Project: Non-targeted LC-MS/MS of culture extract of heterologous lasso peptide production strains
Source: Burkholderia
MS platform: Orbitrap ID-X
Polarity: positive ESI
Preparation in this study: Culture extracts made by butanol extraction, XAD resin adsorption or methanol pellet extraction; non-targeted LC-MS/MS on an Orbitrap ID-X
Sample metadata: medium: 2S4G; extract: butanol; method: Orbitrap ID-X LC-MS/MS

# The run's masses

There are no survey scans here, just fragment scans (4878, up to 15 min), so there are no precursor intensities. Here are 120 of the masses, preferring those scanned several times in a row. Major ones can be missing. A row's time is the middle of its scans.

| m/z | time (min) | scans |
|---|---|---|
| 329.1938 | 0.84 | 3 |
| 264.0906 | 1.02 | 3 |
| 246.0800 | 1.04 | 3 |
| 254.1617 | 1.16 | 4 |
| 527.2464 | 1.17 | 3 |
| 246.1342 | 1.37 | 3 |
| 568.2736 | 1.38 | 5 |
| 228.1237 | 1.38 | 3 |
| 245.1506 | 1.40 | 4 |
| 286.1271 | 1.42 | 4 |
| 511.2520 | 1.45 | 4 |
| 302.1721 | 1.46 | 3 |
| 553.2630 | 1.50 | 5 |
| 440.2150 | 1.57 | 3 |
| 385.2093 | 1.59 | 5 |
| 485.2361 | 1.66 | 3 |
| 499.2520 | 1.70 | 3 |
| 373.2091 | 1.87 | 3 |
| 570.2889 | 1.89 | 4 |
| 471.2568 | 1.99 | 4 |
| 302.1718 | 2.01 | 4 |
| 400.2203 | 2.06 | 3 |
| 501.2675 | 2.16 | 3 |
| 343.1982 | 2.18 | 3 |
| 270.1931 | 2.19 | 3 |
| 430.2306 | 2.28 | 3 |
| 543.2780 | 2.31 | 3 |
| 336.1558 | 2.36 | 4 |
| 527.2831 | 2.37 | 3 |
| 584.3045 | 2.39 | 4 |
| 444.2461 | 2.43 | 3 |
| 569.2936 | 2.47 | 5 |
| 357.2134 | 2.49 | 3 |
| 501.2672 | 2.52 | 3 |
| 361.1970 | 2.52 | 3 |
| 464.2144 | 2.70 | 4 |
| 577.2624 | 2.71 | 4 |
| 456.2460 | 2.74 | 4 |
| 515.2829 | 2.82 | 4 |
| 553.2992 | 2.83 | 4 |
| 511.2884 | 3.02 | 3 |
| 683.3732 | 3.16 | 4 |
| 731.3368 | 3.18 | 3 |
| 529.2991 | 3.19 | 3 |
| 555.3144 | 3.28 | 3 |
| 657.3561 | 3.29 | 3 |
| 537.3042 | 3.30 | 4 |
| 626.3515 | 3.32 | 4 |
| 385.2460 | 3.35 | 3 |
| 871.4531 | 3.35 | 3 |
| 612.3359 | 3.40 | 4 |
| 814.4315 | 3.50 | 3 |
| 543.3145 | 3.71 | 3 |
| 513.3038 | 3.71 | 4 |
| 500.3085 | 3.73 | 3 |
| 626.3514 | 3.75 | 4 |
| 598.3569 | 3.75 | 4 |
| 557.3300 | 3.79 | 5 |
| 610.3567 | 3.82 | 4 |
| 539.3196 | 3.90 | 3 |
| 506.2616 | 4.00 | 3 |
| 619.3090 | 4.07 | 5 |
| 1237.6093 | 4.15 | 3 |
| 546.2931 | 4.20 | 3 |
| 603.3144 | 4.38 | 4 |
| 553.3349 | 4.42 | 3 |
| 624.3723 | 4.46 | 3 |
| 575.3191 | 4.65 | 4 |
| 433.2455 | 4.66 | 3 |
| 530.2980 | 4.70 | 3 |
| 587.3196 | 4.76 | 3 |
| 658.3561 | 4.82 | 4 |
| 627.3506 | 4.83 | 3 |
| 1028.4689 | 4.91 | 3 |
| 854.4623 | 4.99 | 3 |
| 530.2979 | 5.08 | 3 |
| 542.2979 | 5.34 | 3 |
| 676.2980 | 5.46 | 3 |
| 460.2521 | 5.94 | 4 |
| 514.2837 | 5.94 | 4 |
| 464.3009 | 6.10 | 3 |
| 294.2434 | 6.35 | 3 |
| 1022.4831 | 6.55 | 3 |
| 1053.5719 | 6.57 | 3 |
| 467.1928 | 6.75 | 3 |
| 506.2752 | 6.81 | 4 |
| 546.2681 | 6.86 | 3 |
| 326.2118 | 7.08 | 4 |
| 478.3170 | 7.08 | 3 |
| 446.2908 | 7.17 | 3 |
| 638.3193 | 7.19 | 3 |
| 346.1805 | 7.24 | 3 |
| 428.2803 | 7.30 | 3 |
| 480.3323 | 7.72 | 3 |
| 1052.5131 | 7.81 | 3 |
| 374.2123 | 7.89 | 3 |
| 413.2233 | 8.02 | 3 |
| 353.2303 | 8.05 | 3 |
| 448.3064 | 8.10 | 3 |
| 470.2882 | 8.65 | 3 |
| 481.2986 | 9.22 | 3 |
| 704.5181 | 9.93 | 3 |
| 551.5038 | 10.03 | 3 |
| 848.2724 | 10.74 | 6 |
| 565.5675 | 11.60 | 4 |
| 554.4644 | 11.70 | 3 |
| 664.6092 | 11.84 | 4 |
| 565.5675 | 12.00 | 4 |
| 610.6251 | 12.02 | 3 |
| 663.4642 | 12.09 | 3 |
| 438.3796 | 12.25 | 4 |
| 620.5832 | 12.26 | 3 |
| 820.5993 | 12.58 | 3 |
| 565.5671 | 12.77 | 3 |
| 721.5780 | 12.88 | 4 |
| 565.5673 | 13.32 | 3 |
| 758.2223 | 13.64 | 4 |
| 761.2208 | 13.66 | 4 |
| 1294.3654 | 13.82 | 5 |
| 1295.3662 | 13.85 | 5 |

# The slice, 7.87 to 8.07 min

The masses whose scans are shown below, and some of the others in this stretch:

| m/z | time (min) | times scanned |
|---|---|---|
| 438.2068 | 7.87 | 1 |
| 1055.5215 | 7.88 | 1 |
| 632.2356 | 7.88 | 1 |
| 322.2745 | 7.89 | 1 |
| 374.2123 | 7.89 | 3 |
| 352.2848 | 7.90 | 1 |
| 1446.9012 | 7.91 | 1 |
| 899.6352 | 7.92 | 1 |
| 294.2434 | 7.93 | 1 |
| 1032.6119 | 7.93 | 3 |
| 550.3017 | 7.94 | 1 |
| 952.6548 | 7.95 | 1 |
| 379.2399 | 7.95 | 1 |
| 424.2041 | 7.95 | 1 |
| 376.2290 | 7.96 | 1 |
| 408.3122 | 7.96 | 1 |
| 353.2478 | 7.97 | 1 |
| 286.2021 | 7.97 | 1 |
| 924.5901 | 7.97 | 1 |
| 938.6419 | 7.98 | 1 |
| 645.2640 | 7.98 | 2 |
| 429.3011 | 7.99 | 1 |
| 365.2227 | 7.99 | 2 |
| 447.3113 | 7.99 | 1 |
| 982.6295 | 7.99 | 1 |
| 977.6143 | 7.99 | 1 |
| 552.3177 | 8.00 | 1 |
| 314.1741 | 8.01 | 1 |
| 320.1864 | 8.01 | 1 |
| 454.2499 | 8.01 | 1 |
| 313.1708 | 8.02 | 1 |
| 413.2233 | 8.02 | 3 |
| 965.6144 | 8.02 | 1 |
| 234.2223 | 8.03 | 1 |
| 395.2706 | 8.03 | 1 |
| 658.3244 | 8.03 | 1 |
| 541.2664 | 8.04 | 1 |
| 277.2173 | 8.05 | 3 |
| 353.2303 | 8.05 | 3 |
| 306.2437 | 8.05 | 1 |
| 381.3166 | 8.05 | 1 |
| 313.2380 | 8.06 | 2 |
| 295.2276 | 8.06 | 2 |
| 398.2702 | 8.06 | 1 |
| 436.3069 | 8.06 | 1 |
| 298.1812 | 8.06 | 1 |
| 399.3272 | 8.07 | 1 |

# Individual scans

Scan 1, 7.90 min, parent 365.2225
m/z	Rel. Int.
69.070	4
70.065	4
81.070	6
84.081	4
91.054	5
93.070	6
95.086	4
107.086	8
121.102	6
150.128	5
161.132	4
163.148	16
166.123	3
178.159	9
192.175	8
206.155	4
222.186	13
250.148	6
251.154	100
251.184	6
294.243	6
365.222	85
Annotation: Tentative composition C23H29N2O2+. (p = 0.61).
Peak formulas, by exact mass: 69.070: C5H9+; 70.065: C4H8N+; 81.070: C6H9+; 91.054: C7H7+; 93.070: C7H9+; 95.086: C7H11+; 107.086: C8H11+; 121.102: C9H13+; 150.128: C10H16N+; 163.148: C12H19+; 178.159: C12H20N+; 192.175: C13H22N+; 222.186: C14H24NO+; 251.154: C17H19N2+; 365.222: C23H29N2O2+ precursor

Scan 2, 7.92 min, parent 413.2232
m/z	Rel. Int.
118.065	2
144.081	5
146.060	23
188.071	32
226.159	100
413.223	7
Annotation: Likely formula C27H28N2O2 ([M+H]+, ion C27H29N2O2+). (p = 0.71).
Possible structures for C27H28N2O2 [M+H]+ (probability): 16% O=C(O)C(Cc1c[nH]c2ccccc12)NCCCC(c1ccccc1)c1ccccc1 (in silico); 84% none of these
Peak formulas, by exact mass: 144.081: C10H10N+; 146.060: C9H8NO+; 188.071: C11H10NO2+; 226.159: C16H20N+; 413.223: C27H29N2O2+ precursor

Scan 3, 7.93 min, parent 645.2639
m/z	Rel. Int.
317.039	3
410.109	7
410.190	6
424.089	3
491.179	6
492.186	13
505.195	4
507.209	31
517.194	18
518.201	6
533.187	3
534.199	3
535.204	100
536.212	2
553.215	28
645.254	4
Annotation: Tentative formulas, best first: C30H42N2NaO12+ 0.14.

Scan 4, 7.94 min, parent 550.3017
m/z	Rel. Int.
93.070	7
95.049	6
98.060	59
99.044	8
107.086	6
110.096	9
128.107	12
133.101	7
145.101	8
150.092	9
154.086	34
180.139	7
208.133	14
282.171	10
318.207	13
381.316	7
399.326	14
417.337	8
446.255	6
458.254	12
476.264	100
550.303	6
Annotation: Likely formula C29H43NO9 ([M+H]+, ion C29H44NO9+). (p = 0.90).
Possible structures for C29H43NO9 [M+H]+ (probability): 12% COC(=O)CC1CC2(CO2)C(O)C(C=CC(C)=CCC2OC(C)C(NC(=O)C=CC(C)OC(C)=O)CC2C)O1; 8% CCC(=O)OC(C)C=CC(=O)NC1CC(C)C(CC=C(C)C=CC2OC(CC(=O)O)CC3(CO3)C2O)OC1C (in silico); 4% COC1CC2(CO2)C(OC(C)=O)C(C=CC(C)=CCC2OC(C)C(NC(=O)C=CC(C)OC(C)=O)CC2C)O1; 76% none of these
Peak formulas, by exact mass: 93.070: C7H9+; 95.049: C6H7O+; 98.060: C5H8NO+; 99.044: C5H7O2+; 107.086: C8H11+; 110.096: C7H12N+; 128.107: C7H14NO+; 133.101: C10H13+; 145.101: C11H13+; 150.092: C9H12NO+; 154.086: C8H12NO2+; 180.139: C11H18NO+; 208.133: C12H18NO2+; 282.171: C15H24NO4+; 318.207: C19H28NO3+; 381.316: C27H41O+; 399.326: C27H43O2+; 446.255: C25H36NO6+; 458.254: C26H36NO6+ (C3H8O3 lost); 476.264: C26H38NO7+ (C3H6O2 lost); 550.303: C29H44NO9+ precursor

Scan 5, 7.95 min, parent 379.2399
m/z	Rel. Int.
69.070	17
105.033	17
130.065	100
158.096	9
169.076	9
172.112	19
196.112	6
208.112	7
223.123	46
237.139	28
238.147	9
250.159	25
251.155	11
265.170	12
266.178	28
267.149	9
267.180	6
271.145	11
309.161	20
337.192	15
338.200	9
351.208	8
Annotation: Tentative formulas, best first: C24H31N2O2+ 0.16. Mass differences fit C3H6 to 337.192. By mass alone: 172.112 C12H14N+, 158.096 C11H12N+, 130.065 C9H8N+, 69.070 C5H9+. Possible markers: 130.065 (indole methylene).

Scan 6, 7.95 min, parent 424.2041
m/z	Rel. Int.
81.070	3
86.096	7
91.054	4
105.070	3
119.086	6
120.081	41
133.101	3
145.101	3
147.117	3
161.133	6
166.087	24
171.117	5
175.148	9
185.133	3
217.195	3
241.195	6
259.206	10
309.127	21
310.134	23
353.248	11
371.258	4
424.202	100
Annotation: Tentative formulas, best first: C25H31NO3P+ 0.11. By mass alone: 171.117 C13H15+, 161.133 C12H17+, 147.117 C11H15+, 145.101 C11H13+, 133.101 C10H13+, 120.081 C8H10N+, 119.086 C9H11+, 105.070 C8H9+, 91.054 C7H7+, 86.096 C5H12N+, 81.070 C6H9+. Possible markers: 120.081 (phenylalanine immonium), 86.096 (leucine or isoleucine immonium).

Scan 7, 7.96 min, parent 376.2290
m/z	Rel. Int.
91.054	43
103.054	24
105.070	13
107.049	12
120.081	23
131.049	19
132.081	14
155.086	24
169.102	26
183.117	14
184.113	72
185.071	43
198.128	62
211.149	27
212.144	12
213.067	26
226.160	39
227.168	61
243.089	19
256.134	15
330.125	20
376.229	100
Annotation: Likely formula C25H29NO2 ([M+H]+, ion C25H30NO2+). (p = 0.78).
Peak formulas, by exact mass: 91.054: C7H7+; 103.054: C8H7+; 105.070: C8H9+; 107.049: C7H7O+; 120.081: C8H10N+; 131.049: C9H7O+; 132.081: C9H10N+; 155.086: C12H11+; 169.102: C13H13+; 183.117: C14H15+; 184.113: C13H14N+; 198.128: C14H16N+; 211.149: C16H19+; 212.144: C15H18N+; 226.160: C16H20N+; 227.168: C16H21N+•; 256.134: C16H18NO2+; 376.229: C25H30NO2+ precursor

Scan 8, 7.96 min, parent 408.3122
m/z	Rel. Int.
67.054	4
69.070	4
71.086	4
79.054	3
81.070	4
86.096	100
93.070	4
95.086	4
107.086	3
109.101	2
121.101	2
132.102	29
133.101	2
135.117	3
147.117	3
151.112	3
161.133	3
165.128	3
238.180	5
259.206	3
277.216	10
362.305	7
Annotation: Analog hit: FA 16:2 amide of leucine | [M+H]+ | delta +42.0106 | +C2H2O. Formula C24H41NO4, [M+H]+. The scaffold is a hypothesis.
Peak formulas, by exact mass: 67.054: C5H7+; 69.070: C5H9+; 71.086: C5H11+; 79.054: C6H7+; 81.070: C6H9+; 86.096: C5H12N+; 93.070: C7H9+; 95.086: C7H11+; 107.086: C8H11+; 109.101: C8H13+; 121.101: C9H13+; 132.102: C6H14NO2+; 133.101: C10H13+; 135.117: C10H15+; 147.117: C11H15+; 151.112: C10H15O+; 161.133: C12H17+; 165.128: C11H17O+; 259.206: C18H27O+; 277.216: C18H29O2+; 362.305: C23H40NO2+ (CH2O2 lost)

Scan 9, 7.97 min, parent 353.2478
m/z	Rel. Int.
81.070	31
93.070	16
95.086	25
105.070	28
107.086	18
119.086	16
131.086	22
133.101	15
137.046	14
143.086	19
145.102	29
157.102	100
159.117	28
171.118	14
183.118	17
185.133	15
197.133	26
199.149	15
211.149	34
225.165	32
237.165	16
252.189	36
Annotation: By mass alone: 171.118 C13H15+, 159.117 C12H15+, 157.102 C12H13+, 145.102 C11H13+, 143.086 C11H11+, 137.046 C5H5N4O+, 133.101 C10H13+, 131.086 C10H11+, 119.086 C9H11+, 107.086 C8H11+, 105.070 C8H9+, 95.086 C7H11+, 93.070 C7H9+, 81.070 C6H9+.

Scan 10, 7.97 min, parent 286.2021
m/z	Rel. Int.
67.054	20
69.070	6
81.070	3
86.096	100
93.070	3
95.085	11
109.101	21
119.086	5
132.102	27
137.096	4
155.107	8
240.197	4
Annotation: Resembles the [M+H]+ spectrum of 3-hydroxydecanoyl leucine (CCCCCCCC(O)CC(=O)NC(CC(C)C)C(=O)O, m/z 302.2326); the precursor differs by -CH4. So [M+H]+ of C15H27NO4. The scaffold is a hypothesis.
Peak formulas, by exact mass: 67.054: C5H7+; 69.070: C5H9+; 81.070: C6H9+; 86.096: C5H12N+; 93.070: C7H9+; 95.085: C7H11+; 109.101: C8H13+; 119.086: C9H11+; 132.102: C6H14NO2+; 137.096: C9H13O+; 240.197: C14H26NO2+ (CH2O2 lost)

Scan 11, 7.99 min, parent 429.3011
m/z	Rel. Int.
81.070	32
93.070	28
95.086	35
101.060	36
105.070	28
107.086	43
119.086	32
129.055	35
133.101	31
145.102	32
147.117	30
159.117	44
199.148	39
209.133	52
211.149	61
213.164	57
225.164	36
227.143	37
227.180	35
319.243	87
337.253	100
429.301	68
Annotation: Composition C27H41O4+; not identified further. (p = 0.96). Likely class: Steroids and steroid derivatives.
Peak formulas, by exact mass: 81.070: C6H9+; 93.070: C7H9+; 95.086: C7H11+; 101.060: C5H9O2+; 105.070: C8H9+; 107.086: C8H11+; 119.086: C9H11+; 129.055: C6H9O3+; 133.101: C10H13+; 145.102: C11H13+; 147.117: C11H15+; 159.117: C12H15+; 199.148: C15H19+; 209.133: C16H17+; 211.149: C16H19+; 213.164: C16H21+; 225.164: C17H21+; 227.143: C16H19O+; 227.180: C17H23+; 319.243: C24H31+; 337.253: C24H33O+ (C3H8O3 lost); 429.301: C27H41O4+ precursor

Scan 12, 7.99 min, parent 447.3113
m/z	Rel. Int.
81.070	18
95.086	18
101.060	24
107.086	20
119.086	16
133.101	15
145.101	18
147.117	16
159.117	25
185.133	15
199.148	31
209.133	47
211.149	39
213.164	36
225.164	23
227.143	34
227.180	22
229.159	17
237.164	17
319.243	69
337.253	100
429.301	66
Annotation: Composition C27H43O5+; not identified further. (p = 0.99). Likely class: Steroids and steroid derivatives.
Peak formulas, by exact mass: 81.070: C6H9+; 95.086: C7H11+; 101.060: C5H9O2+; 107.086: C8H11+; 119.086: C9H11+; 133.101: C10H13+; 145.101: C11H13+; 147.117: C11H15+; 159.117: C12H15+; 185.133: C14H17+; 199.148: C15H19+; 209.133: C16H17+; 211.149: C16H19+; 213.164: C16H21+; 225.164: C17H21+; 227.143: C16H19O+; 227.180: C17H23+; 229.159: C16H21O+; 237.164: C18H21+; 319.243: C24H31+; 337.253: C24H33O+; 429.301: C27H41O4+ (H2O lost)

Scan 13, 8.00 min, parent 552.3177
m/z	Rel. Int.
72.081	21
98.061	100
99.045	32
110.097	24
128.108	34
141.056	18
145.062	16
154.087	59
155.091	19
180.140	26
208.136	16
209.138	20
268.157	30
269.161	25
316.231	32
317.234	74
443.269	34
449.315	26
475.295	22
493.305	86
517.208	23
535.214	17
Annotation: Likely formula C29H45NO9 ([M+H]+, ion C29H46NO9+). (p = 0.77).
Peak formulas, by exact mass: 72.081: C4H10N+; 98.061: C5H8NO+; 99.045: C5H7O2+; 110.097: C7H12N+; 128.108: C7H14NO+; 141.056: C7H9O3+; 209.138: C9H21O5+; 269.161: C11H25O7+; 317.234: C20H31NO2+•; 449.315: C26H43NO5+•; 493.305: C27H43NO7+•

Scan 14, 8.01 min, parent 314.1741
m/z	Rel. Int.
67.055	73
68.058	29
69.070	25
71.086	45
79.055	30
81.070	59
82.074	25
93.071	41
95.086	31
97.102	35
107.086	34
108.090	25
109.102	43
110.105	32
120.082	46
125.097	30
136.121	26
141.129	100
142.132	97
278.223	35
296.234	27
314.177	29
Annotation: By mass alone: 97.102 C7H13+, 95.086 C7H11+, 93.071 C7H9+, 81.070 C6H9+, 79.055 C6H7+, 71.086 C5H11+, 69.070 C5H9+, 67.055 C5H7+.

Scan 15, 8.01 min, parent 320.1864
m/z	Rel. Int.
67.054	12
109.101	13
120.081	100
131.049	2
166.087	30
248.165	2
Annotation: Composition C18H26NO4+; not identified further. (p = 1.00). Likely class: Carboxylic acids and derivatives.
Peak formulas, by exact mass: 67.054: C5H7+; 109.101: C8H13+; 120.081: C8H10N+; 166.087: C9H12NO2+

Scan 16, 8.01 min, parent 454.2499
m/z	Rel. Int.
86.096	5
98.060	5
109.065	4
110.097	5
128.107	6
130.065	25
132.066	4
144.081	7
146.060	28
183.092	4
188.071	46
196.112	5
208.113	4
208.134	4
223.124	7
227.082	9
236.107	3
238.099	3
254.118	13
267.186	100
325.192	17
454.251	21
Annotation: Tentative formulas, best first: C29H32N3O2+ 0.60. If right, neutral C29H31N3O2, [M+H]+. Assuming C29H32N3O2+: peaks explained: 325.192 C20H25N2O2+, 267.186 C18H23N2+, 254.118 C16H16NO2+, 227.082 C13H11N2O2+, 223.124 C15H15N2+, 208.134 C12H18NO2+, 196.112 C14H14N+, 188.071 C11H10NO2+, 146.060 C9H8NO+, 144.081 C10H10N+, 130.065 C9H8N+, 128.107 C7H14NO+, 110.097 C7H12N+, 98.060 C5H8NO+, 86.096 C5H12N+.

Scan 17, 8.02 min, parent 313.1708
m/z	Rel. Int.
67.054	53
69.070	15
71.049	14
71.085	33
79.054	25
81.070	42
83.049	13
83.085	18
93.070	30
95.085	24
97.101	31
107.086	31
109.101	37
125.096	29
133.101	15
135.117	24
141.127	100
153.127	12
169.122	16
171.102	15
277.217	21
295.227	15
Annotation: By mass alone: 135.117 C10H15+, 133.101 C10H13+, 109.101 C8H13+, 107.086 C8H11+, 97.101 C7H13+, 95.085 C7H11+, 93.070 C7H9+, 83.085 C6H11+, 83.049 C5H7O+, 81.070 C6H9+, 79.054 C6H7+, 71.085 C5H11+, 71.049 C4H7O+, 69.070 C5H9+, 67.054 C5H7+.

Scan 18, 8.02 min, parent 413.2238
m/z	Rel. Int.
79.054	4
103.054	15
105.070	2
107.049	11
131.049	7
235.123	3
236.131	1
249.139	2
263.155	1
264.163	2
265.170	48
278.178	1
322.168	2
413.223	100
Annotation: Tentative composition C27H29N2O2+. (p = 0.65).
Peak formulas, by exact mass: 79.054: C6H7+; 103.054: C8H7+; 107.049: C7H7O+; 131.049: C9H7O+; 235.123: C16H15N2+; 249.139: C17H17N2+; 265.170: C18H21N2+; 413.223: C27H29N2O2+ precursor

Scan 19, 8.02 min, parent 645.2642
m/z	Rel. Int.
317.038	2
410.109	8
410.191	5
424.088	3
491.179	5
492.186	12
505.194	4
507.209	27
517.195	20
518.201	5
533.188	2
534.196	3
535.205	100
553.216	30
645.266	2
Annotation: Tentative formulas, best first: C30H42N2NaO12+ 0.15.

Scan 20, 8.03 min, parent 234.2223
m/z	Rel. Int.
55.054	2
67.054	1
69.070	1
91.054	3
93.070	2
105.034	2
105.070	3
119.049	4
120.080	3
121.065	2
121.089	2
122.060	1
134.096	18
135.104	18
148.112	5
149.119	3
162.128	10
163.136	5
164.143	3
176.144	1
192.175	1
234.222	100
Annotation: Composition C16H28N+; not identified further. (p = 0.99). Likely class: Pyridines and derivatives.
Peak formulas, by exact mass: 55.054: C4H7+; 67.054: C5H7+; 69.070: C5H9+; 91.054: C7H7+; 93.070: C7H9+; 105.070: C8H9+; 120.080: C8H10N+; 134.096: C9H12N+; 135.104: C9H13N+•; 148.112: C10H14N+ (C6H14 lost); 149.119: C10H15N+•; 162.128: C11H16N+ (C5H12 lost); 163.136: C11H17N+•; 164.143: C11H18N+ (C5H10 lost); 176.144: C12H18N+ (C4H10 lost); 192.175: C13H22N+ (C3H6 lost); 234.222: C16H28N+ precursor

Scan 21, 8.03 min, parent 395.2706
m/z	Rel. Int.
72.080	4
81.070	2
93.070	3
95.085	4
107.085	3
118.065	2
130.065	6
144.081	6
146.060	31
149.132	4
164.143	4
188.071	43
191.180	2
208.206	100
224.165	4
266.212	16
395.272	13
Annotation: Tentative formulas, best first: C25H35N2O2+ 0.52. If right, neutral C25H34N2O2, [M+H]+. Assuming C25H35N2O2+: peaks explained: 266.212 C16H28NO2+, 224.165 C13H22NO2+, 208.206 C14H26N+, 188.071 C11H10NO2+, 146.060 C9H8NO+, 144.081 C10H10N+, 130.065 C9H8N+.

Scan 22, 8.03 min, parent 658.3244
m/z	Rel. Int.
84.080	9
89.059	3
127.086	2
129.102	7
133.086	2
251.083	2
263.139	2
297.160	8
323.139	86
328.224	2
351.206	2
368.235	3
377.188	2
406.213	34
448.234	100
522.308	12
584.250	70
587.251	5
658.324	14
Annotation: Tentative composition C36H44N5O7+. (p = 0.51).
Peak formulas, by exact mass: 84.080: C5H10N+; 129.102: C6H13N2O+; 297.160: C18H21N2O2+; 323.139: C19H19N2O3+; 406.213: C24H28N3O3+; 522.308: C29H40N5O4+; 584.250: C32H34N5O6+ (C4H10O lost); 587.251: C32H35N4O7+ (C4H9N lost); 658.324: C36H44N5O7+ precursor

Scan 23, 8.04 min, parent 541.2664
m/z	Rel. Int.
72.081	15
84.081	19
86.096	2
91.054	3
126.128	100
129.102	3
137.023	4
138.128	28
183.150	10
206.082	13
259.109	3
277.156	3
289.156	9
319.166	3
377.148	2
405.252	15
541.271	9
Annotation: By mass alone: 138.128 C9H16N+, 126.128 C8H16N+, 84.081 C5H10N+, 72.081 C4H10N+. Possible markers: 84.081 (lysine or pipecolate immonium).

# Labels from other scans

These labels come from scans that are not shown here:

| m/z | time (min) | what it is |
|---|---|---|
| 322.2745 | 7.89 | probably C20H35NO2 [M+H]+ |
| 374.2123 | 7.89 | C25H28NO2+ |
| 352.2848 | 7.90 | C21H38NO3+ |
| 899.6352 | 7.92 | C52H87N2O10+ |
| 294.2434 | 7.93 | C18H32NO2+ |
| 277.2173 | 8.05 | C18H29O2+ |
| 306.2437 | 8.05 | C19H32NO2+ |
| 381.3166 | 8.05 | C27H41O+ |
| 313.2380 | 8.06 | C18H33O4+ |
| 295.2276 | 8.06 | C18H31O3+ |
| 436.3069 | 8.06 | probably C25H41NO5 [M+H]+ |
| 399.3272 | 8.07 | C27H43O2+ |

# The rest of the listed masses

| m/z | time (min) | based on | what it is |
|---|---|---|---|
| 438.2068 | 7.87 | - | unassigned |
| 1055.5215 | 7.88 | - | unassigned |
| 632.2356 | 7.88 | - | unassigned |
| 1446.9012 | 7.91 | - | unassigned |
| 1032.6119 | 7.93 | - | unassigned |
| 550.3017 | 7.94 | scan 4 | probably C29H43NO9 [M+H]+ |
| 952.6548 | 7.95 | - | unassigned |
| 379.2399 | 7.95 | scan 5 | unassigned |
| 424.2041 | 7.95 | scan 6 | unassigned |
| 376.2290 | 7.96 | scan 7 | probably C25H29NO2 [M+H]+ |
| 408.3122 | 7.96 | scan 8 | probably C24H41NO4 [M+H]+ |
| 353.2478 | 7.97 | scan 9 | unassigned |
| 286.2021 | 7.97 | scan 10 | probably C15H27NO4 [M+H]+ |
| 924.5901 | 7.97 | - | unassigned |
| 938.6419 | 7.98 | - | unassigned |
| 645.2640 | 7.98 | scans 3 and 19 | unassigned |
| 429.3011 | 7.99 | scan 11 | C27H41O4+ |
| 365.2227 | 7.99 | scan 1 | tentatively C23H29N2O2+ |
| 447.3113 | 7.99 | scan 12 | C27H43O5+ |
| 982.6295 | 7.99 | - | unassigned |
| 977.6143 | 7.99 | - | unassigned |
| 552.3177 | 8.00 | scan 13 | probably C29H45NO9 [M+H]+ |
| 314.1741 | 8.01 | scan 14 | unassigned |
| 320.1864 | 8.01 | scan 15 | C18H26NO4+ |
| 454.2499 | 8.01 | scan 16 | unassigned |
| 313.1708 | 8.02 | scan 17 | unassigned |
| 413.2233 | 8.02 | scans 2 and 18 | probably C27H28N2O2 [M+H]+ |
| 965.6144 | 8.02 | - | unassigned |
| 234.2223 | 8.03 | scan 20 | C16H28N+ |
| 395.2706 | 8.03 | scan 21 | unassigned |
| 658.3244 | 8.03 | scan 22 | tentatively C36H44N5O7+ |
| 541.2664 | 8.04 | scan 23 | unassigned |
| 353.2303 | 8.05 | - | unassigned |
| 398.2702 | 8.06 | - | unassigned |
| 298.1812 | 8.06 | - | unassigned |